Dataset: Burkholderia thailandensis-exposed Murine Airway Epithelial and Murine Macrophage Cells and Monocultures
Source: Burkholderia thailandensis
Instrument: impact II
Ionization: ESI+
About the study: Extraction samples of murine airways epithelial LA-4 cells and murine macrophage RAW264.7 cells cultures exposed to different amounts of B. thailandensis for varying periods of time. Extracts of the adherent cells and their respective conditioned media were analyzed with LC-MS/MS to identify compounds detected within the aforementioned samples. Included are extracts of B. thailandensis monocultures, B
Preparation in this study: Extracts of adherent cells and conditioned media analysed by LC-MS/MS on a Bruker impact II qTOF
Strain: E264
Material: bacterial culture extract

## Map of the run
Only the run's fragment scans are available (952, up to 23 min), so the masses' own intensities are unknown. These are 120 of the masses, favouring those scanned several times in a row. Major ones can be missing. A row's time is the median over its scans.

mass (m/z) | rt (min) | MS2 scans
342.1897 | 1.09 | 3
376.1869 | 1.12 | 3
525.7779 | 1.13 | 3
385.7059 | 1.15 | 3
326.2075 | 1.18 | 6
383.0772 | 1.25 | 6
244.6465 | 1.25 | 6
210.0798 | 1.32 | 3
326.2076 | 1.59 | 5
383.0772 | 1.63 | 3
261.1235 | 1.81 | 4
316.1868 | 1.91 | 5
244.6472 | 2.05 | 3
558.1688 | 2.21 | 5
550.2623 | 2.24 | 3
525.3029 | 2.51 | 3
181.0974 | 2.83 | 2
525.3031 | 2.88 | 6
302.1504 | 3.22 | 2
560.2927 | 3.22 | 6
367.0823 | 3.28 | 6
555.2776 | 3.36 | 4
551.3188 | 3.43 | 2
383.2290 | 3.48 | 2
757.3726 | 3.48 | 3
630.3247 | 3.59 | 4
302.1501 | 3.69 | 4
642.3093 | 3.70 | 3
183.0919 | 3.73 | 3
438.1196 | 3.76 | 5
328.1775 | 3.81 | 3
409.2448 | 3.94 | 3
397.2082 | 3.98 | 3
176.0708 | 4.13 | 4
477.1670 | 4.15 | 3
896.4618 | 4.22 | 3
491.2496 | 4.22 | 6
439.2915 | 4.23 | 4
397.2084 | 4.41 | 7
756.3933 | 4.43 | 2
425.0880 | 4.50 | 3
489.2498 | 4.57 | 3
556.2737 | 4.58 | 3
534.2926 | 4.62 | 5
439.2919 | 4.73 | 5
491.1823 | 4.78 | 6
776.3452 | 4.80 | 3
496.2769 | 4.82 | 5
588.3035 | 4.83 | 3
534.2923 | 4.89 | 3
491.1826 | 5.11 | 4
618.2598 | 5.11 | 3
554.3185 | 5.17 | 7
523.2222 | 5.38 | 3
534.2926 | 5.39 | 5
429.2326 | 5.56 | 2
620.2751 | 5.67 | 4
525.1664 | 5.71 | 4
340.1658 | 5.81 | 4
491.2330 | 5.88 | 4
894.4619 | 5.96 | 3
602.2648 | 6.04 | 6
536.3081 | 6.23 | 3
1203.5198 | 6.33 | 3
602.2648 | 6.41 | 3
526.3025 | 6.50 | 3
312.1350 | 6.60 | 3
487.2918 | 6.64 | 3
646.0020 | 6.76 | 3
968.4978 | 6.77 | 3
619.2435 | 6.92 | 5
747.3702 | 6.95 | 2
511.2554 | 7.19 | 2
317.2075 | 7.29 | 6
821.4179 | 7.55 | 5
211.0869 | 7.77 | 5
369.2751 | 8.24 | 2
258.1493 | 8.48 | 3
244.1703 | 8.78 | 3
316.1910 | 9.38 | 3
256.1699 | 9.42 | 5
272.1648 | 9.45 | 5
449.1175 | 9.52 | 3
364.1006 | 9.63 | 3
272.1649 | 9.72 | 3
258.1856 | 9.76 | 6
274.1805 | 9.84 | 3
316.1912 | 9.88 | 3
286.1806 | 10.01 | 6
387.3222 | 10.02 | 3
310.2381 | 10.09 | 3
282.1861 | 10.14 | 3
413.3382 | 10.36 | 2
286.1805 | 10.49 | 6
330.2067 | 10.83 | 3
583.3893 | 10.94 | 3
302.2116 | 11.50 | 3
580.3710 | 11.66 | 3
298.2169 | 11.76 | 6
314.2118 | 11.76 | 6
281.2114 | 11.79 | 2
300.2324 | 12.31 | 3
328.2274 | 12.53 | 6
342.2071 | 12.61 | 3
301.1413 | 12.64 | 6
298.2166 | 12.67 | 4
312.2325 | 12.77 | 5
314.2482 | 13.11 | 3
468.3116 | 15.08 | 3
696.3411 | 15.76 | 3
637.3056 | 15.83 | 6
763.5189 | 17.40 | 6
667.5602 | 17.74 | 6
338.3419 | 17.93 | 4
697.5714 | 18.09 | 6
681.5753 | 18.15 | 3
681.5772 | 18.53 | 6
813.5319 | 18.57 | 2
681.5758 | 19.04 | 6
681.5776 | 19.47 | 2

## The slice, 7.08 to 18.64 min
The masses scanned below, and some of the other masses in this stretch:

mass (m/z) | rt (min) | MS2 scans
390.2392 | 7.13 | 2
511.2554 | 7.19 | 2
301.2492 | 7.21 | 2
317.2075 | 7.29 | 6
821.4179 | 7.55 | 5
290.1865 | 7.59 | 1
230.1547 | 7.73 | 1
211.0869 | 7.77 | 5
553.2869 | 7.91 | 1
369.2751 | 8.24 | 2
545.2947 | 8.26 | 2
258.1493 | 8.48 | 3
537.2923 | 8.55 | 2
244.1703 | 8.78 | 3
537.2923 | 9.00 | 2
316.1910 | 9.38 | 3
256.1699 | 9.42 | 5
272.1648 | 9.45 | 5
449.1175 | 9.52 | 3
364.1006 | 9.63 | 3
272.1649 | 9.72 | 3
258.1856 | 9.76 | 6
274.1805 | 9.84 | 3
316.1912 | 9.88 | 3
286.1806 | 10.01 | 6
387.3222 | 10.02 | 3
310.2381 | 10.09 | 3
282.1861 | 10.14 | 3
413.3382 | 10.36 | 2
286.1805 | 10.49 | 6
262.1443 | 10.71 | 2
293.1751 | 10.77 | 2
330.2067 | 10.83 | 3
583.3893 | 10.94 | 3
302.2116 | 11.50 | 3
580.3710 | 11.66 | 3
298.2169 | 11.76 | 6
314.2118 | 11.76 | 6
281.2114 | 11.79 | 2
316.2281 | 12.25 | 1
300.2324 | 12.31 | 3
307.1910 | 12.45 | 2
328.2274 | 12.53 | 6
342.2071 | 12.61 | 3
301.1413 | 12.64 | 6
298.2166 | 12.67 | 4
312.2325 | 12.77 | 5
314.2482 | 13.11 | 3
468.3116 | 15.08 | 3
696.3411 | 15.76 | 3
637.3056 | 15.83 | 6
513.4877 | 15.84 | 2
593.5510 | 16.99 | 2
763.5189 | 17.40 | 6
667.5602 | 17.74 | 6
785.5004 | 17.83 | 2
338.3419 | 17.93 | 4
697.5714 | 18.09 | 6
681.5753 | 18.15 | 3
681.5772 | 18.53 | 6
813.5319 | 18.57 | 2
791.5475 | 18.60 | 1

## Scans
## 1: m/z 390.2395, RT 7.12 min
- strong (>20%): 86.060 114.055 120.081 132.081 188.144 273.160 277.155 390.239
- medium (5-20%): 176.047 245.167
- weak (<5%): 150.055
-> Ranked ion formulas (unconfirmed): C21H32N3O4+ 0.64. If right, neutral C21H31N3O4, [M+H]+. Under C21H32N3O4+: peaks explained: 277.155 C15H21N2O3+, 273.160 C16H21N2O2+, 188.144 C13H18N+, 132.081 C9H10N+, 120.081 C8H10N+, 114.055 C5H8NO2+, 86.060 C4H8NO+.

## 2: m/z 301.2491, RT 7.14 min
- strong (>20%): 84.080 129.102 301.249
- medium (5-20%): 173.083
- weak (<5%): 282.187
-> [M+H]+ of C16H32N2O3; a weak lead is Lys-C10:0, CCCCCCCCCC(=O)NC(CCCCN)C(=O)O or something close to it. (p = 0.53). Class: Carboxylic acids and derivatives.
Peak formulas, by exact mass:
- 301.249 C16H33N2O3+ (precursor)
- 129.102 C6H13N2O+
- 84.080 C5H10N+

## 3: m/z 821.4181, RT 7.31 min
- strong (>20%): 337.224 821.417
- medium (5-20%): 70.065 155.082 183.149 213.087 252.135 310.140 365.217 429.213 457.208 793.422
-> Likely formula C41H56N8O10 ([M+H]+, ion C41H57N8O10+). (p = 0.89). Class: Carboxylic acids and derivatives.
Peak formulas, by exact mass:
- 821.417 C41H57N8O10+ (precursor)
- 365.217 C17H33O8+
- 310.140 C14H20N3O5+
- 252.135 C12H18N3O3+
- 213.087 C9H13N2O4+
- 183.149 C10H19N2O+
- 155.082 C7H11N2O2+
- 70.065 C4H8N+

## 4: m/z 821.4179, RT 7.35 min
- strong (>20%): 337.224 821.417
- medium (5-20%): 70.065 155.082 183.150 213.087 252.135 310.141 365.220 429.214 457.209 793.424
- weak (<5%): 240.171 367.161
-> Likely formula C41H56N8O10 ([M+H]+, ion C41H57N8O10+). (p = 0.89). Class: Carboxylic acids and derivatives.
Peak formulas, by exact mass:
- 821.417 C41H57N8O10+ (precursor)
- 793.424 C40H57N8O9+ (CO lost)
- 365.220 C19H25N8+
- 337.224 C17H29N4O3+
- 310.141 C15H16N7O+
- 252.135 C12H18N3O3+
- 240.171 C12H22N3O2+
- 183.150 C10H19N2O+
- 155.082 C7H11N2O2+
- 70.065 C4H8N+

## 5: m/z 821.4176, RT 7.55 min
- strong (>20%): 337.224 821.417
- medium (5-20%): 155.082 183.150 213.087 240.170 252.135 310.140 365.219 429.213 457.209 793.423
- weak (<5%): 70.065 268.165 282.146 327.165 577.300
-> Likely formula C41H56N8O10 ([M+H]+, ion C41H57N8O10+). (p = 0.89). Class: Carboxylic acids and derivatives.
Peak formulas, by exact mass:
- 821.417 C41H57N8O10+ (precursor)
- 793.423 C40H57N8O9+ (CO lost)
- 337.224 C17H29N4O3+
- 327.165 C13H27O9+
- 282.146 C14H16N7+
- 268.165 C13H22N3O3+
- 252.135 C12H18N3O3+
- 240.170 C12H22N3O2+
- 213.087 C9H13N2O4+
- 183.150 C10H19N2O+
- 155.082 C7H11N2O2+
- 70.065 C4H8N+

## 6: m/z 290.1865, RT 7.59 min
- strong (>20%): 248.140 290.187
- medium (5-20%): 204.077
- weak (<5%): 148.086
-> Likely formula C16H23N3O2 ([M+H]+, ion C16H24N3O2+). (p = 0.80).
Peak formulas, by exact mass:
- 290.187 C16H24N3O2+ (precursor)
- 248.140 C13H18N3O2+ (C3H6 lost)
- 204.077 C10H10N3O2+ (C6H14 lost)

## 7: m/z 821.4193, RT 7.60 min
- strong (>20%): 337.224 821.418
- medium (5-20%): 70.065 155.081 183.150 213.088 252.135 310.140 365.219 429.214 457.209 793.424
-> Likely formula C41H56N8O10 ([M+H]+, ion C41H57N8O10+). (p = 0.89). Class: Carboxylic acids and derivatives.
Peak formulas, by exact mass:
- 821.418 C41H57N8O10+ (precursor)
- 793.424 C40H57N8O9+ (CO lost)
- 337.224 C17H29N4O3+
- 310.140 C14H20N3O5+
- 252.135 C12H18N3O3+
- 183.150 C10H19N2O+
- 155.081 C7H11N2O2+
- 70.065 C4H8N+

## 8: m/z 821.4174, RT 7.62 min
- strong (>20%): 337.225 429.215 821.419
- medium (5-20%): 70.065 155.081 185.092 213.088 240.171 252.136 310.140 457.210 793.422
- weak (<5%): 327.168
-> Likely formula C41H56N8O10 ([M+H]+, ion C41H57N8O10+). (p = 0.88). Class: Carboxylic acids and derivatives.
Peak formulas, by exact mass:
- 821.419 C41H57N8O10+ (precursor)
- 457.210 C24H25N8O2+
- 327.168 C15H19N8O+
- 310.140 C14H20N3O5+
- 252.136 C14H20O4+•
- 240.171 C12H22N3O2+
- 185.092 C8H13N2O3+
- 155.081 C7H11N2O2+
- 70.065 C4H8N+

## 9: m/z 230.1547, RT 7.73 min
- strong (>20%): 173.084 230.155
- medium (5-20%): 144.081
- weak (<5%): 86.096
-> Likely formula C15H19NO ([M+H]+, ion C15H20NO+). (p = 0.76). Class: Quinolines and derivatives.
Peak formulas, by exact mass:
- 230.155 C15H20NO+ (precursor)
- 173.084 C11H11NO+•
- 144.081 C10H10N+ (C5H10O lost)
- 86.096 C5H12N+
Structure candidates for C15H19NO [M+H]+, most likely first:
- 2,2-dimethyl-1-(2-methylquinolin-4-yl)propan-1-ol, Cc1cc(C(O)C(C)(C)C)c2ccccc2n1, p=0.09
- 3-Methyl-2-pentyl-1H-quinolin-4-one, CCCCCc1[nH]c2ccccc2c(=O)c1C, p=0.06
- 2-methyl-3-pentyl-1H-quinolin-4-one, CCCCCc1c(C)[nH]c2ccccc2c1=O, p=0.03
- something else, p=0.82

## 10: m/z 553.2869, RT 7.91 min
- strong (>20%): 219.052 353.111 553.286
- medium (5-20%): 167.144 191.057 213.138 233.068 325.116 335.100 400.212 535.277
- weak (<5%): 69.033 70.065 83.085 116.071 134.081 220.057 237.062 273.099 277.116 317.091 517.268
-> Ranked ion formulas (unconfirmed): C26H41N4O9+ 0.41.

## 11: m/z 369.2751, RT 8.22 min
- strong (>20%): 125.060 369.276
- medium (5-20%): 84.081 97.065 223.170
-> Likely formula C20H36N2O4 ([M+H]+, ion C20H37N2O4+). A better scan would help confirm this. (p = 0.72).
Peak formulas, by exact mass:
- 369.276 C20H37N2O4+ (precursor)
- 223.170 C14H23O2+
- 125.060 C7H9O2+
- 97.065 C6H9O+
- 84.081 C5H10N+

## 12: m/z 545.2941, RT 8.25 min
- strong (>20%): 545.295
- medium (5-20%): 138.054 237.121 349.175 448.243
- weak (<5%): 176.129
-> Likely formula C26H42N4O7 ([M+Na]+, ion C26H42N4NaO7+). A better scan would help confirm this. (p = 0.89).
Peak formulas, by exact mass:
- 545.295 C26H42N4NaO7+ (precursor)
- 349.175 C18H25N2O5+
- 237.121 C10H18N2NaO3+
- 176.129 C8H18NO3+
- 138.054 C5H6N4O+•

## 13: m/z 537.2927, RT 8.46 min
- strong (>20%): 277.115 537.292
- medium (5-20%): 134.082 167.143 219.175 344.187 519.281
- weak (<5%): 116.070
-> Precursor loses H2O to 519.281. Small ions: 167.143 C11H19O+.

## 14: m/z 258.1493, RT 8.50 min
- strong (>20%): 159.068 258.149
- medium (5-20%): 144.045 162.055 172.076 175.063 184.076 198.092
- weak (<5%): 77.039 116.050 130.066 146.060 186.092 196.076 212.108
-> Precursor loses C2H6O to 212.108. Small ions: 130.066 C9H8N+, 116.050 C8H6N+.

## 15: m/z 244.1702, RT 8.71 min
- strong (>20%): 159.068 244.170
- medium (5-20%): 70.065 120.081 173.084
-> Likely formula C16H21NO ([M+H]+, ion C16H22NO+). (p = 0.89). Class: Quinolines and derivatives.
Peak formulas, by exact mass:
- 244.170 C16H22NO+ (precursor)
- 173.084 C11H11NO+•
- 159.068 C10H9NO+•
- 120.081 C8H10N+
- 70.065 C4H8N+
Structure candidates for C16H21NO [M+H]+, most likely first:
- HHQ, CCCCCCCc1cc(=O)c2ccccc2[nH]1, p=0.43
- 2-(5-methylhexyl)-1H-quinolin-4-one, CC(C)CCCCc1cc(=O)c2ccccc2[nH]1, p=0.16
- something else, p=0.41

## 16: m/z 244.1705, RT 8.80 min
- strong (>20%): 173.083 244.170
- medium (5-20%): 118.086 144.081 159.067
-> Likely formula C16H21NO ([M+H]+, ion C16H22NO+). (p = 0.76). Class: Quinolines and derivatives.
Peak formulas, by exact mass:
- 244.170 C16H22NO+ (precursor)
- 173.083 C11H11NO+•
- 159.067 C10H9NO+•
- 144.081 C10H10N+
Structure candidates for C16H21NO [M+H]+, most likely first:
- 2-hexyl-1-methylquinolin-4-one, CCCCCCc1cc(=O)c2ccccc2n1C, p=0.35
- something else, p=0.65

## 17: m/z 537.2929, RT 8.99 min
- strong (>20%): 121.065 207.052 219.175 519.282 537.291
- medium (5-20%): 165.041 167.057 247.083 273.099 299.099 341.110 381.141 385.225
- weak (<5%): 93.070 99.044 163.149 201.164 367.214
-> Likely formula C26H40N4O8 ([M+H]+, ion C26H41N4O8+). (p = 0.71).
Peak formulas, by exact mass:
- 537.291 C26H41N4O8+ (precursor)
- 519.282 C26H39N4O7+ (H2O lost)
- 385.225 C23H31NO4+•
- 381.141 C16H21N4O7+
- 341.110 C13H17N4O7+
- 299.099 C11H15N4O6+
- 273.099 C13H13N4O3+
- 247.083 C11H11N4O3+
- 219.175 C15H23O+
- 207.052 C8H7N4O3+
- 201.164 C15H21+
- 167.057 C6H7N4O2+
- 165.041 C6H5N4O2+
- 121.065 C8H9O+

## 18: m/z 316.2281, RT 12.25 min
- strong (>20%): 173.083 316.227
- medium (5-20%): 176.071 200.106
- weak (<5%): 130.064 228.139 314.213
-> Likely formula C20H29NO2 ([M+H]+, ion C20H30NO2+). (p = 0.73).
Peak formulas, by exact mass:
- 316.227 C20H30NO2+ (precursor)
- 228.139 C15H18NO+ (C5H12O lost)
- 200.106 C13H14NO+
- 176.071 C10H10NO2+
- 173.083 C11H11NO+•
- 130.064 C9H8N+

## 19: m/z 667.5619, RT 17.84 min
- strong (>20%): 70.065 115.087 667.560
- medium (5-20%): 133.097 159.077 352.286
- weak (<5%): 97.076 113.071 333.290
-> Ion formula probably C39H75N2O6+. (p = 0.67). Class: Carboxylic acids and derivatives.
Peak formulas, by exact mass:
- 667.560 C39H75N2O6+ (precursor)
- 159.077 C6H11N2O3+
- 133.097 C5H13N2O2+
- 115.087 C5H11N2O+
- 70.065 C4H8N+

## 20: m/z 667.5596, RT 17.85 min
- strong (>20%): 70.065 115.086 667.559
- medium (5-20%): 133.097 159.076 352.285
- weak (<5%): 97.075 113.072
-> Ion formula probably C39H75N2O6+. (p = 0.67). Class: Carboxylic acids and derivatives.
Peak formulas, by exact mass:
- 667.559 C39H75N2O6+ (precursor)
- 352.285 C21H38NO3+
- 159.076 C6H11N2O3+
- 133.097 C5H13N2O2+
- 115.086 C5H11N2O+
- 70.065 C4H8N+

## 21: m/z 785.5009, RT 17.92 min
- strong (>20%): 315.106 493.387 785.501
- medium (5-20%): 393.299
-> [M+Na]+ of C40H74O13; a weak lead is CCCCCCCCCCCC(CC(=O)O)OC(=O)CC(CCCCCCCCCCC)OC1OC(C)C(O)C(O)C1OC1OC(C)C(O)C(O)C1O or something close to it. A better scan would help confirm this. (p = 0.58).
Peak formulas, by exact mass:
- 785.501 C40H74NaO13+ (precursor)
- 393.299 C22H42NaO4+
- 315.106 C12H20NaO8+

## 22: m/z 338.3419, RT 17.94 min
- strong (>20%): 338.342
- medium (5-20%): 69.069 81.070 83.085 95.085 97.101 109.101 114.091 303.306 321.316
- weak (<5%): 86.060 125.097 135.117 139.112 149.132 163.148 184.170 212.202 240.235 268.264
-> Tentatively the lipid FA 22:1 amide (C22H43NO, [M+H]+). (p = 0.56).
Peak formulas, by exact mass:
- 338.342 C22H44NO+ (precursor)
- 321.316 C22H41O+ (NH3 lost)
- 268.264 C17H34NO+ (C5H10 lost)
- 212.202 C13H26NO+
- 184.170 C11H22NO+
- 163.148 C12H19+
- 149.132 C11H17+
- 139.112 C9H15O+
- 135.117 C10H15+
- 125.097 C8H13O+
- 114.091 C6H12NO+
- 109.101 C8H13+
- 97.101 C7H13+
- 95.085 C7H11+
- 86.060 C4H8NO+
- 83.085 C6H11+
- 81.070 C6H9+
- 69.069 C5H9+

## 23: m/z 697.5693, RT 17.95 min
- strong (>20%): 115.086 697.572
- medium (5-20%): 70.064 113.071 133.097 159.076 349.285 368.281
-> Small ions: 159.076 C6H11N2O3+, 133.097 C5H13N2O2+, 115.086 C5H11N2O+, 113.071 C5H9N2O+.

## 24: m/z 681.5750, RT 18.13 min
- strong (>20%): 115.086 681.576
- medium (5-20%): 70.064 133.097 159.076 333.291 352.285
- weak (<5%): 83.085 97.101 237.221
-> [M+H]+ of C40H76N2O6; a weak lead is CCCCCCCCCCCCCC(CC(=O)NC(CCCN)C(=O)O)OC(=O)CC(O)CCCCCCCC1CC1CCCCCC or something close to it. (p = 0.52). Class: Carboxylic acids and derivatives.
Peak formulas, by exact mass:
- 681.576 C40H77N2O6+ (precursor)
- 352.285 C21H38NO3+
- 237.221 C16H29O+
- 159.076 C6H11N2O3+
- 133.097 C5H13N2O2+
- 115.086 C5H11N2O+
- 70.064 C4H8N+

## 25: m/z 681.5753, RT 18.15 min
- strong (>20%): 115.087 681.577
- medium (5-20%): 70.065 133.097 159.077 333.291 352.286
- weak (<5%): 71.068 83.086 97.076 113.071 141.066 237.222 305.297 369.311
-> [M+H]+ of C40H76N2O6; a weak lead is CCCCCCCCCCCCCC(CC(=O)NC(CCCN)C(=O)O)OC(=O)CC(O)CCCCCCCC1CC1CCCCCC or something close to it. (p = 0.52). Class: Carboxylic acids and derivatives.
Peak formulas, by exact mass:
- 681.577 C40H77N2O6+ (precursor)
- 369.311 C21H41N2O3+
- 352.286 C21H38NO3+
- 333.291 C21H37N2O+
- 159.077 C6H11N2O3+
- 133.097 C5H13N2O2+
- 115.087 C5H11N2O+
- 70.065 C4H8N+

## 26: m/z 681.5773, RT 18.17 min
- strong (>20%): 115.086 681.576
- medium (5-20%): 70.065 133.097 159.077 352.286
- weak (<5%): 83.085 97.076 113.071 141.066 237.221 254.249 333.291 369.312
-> [M+H]+ of C40H76N2O6; a weak lead is CCCCCCCCCCCCCC(CC(=O)NC(CCCN)C(=O)O)OC(=O)CC(O)CCCCCCCC1CC1CCCCCC or something close to it. (p = 0.52). Class: Carboxylic acids and derivatives.
Peak formulas, by exact mass:
- 681.576 C40H77N2O6+ (precursor)
- 369.312 C21H41N2O3+
- 352.286 C21H38NO3+
- 333.291 C21H37N2O+
- 159.077 C6H11N2O3+
- 133.097 C5H13N2O2+
- 115.086 C5H11N2O+
- 70.065 C4H8N+

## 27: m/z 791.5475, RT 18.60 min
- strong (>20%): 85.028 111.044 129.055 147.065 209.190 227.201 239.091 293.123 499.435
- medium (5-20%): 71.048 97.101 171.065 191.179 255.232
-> Small ions: 147.065 C6H11O4+, 129.055 C6H9O3+, 111.044 C6H7O2+, 97.101 C7H13+, 85.028 C4H5O2+.

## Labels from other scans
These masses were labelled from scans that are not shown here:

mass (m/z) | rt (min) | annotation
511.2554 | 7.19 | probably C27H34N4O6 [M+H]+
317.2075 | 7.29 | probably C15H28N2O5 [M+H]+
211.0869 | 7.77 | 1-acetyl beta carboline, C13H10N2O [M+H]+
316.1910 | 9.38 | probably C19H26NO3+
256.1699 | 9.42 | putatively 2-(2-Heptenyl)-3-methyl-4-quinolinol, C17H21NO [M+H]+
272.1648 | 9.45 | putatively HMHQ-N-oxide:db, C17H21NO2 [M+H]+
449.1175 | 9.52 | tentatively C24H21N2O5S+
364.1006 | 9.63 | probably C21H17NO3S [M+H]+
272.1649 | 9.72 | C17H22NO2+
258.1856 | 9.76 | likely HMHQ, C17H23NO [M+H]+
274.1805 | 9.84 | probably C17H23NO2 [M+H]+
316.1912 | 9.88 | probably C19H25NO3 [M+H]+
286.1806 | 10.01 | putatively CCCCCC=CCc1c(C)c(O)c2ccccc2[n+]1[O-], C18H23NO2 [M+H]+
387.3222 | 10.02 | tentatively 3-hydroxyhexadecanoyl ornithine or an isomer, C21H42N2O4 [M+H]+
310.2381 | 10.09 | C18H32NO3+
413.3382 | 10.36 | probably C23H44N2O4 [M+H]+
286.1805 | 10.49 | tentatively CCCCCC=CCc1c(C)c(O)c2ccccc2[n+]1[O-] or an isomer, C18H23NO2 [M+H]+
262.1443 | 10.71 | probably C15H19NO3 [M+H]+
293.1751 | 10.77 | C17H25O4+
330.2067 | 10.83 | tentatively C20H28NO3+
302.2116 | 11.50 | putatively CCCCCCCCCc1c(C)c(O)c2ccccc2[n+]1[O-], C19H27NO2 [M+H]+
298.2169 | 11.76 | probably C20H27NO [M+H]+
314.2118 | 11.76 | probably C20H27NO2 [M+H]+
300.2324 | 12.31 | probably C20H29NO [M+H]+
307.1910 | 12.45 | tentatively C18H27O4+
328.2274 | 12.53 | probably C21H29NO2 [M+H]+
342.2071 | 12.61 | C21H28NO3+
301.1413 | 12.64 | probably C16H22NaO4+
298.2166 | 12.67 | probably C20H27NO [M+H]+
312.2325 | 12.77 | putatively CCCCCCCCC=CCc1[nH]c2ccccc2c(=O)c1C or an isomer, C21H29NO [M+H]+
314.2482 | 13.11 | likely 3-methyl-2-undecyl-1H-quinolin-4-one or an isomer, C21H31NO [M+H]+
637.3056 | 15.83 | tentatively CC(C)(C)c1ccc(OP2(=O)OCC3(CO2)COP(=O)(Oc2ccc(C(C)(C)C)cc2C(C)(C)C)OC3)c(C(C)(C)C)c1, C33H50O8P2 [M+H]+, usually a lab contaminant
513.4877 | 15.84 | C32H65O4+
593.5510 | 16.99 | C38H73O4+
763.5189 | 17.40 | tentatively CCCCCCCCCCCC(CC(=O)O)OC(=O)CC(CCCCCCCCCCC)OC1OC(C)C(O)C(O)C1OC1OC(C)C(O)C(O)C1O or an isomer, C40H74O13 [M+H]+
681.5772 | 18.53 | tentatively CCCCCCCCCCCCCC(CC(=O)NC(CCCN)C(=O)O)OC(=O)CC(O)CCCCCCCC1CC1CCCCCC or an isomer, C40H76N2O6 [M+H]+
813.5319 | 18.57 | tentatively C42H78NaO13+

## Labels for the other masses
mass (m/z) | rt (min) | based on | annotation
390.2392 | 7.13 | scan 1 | not assigned
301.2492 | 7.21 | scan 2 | tentatively Lys-C10:0 or an isomer, C16H32N2O3 [M+H]+
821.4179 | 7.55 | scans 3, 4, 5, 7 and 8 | probably C41H56N8O10 [M+H]+
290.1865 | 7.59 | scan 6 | probably C16H23N3O2 [M+H]+
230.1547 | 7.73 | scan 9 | probably C15H19NO [M+H]+
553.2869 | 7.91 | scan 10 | not assigned
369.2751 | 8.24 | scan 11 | probably C20H36N2O4 [M+H]+
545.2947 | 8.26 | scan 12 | probably C26H42N4O7 [M+Na]+
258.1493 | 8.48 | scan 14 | not assigned
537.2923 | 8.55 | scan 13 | not assigned
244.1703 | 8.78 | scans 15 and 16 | probably C16H21NO [M+H]+
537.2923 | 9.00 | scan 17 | probably C26H40N4O8 [M+H]+
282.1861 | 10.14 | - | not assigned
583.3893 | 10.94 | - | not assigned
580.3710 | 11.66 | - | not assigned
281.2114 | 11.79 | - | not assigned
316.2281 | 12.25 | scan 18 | probably C20H29NO2 [M+H]+
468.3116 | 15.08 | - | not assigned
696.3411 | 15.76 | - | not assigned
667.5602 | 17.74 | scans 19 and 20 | tentatively C39H75N2O6+
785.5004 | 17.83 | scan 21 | tentatively CCCCCCCCCCCC(CC(=O)O)OC(=O)CC(CCCCCCCCCCC)OC1OC(C)C(O)C(O)C1OC1OC(C)C(O)C(O)C1O or an isomer, C40H74O13 [M+Na]+
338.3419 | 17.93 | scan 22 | tentatively FA 22:1 amide, C22H43NO [M+H]+, usually a lab contaminant
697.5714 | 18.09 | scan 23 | not assigned
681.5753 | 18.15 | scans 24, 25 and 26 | tentatively CCCCCCCCCCCCCC(CC(=O)NC(CCCN)C(=O)O)OC(=O)CC(O)CCCCCCCC1CC1CCCCCC or an isomer, C40H76N2O6 [M+H]+
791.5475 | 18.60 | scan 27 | not assigned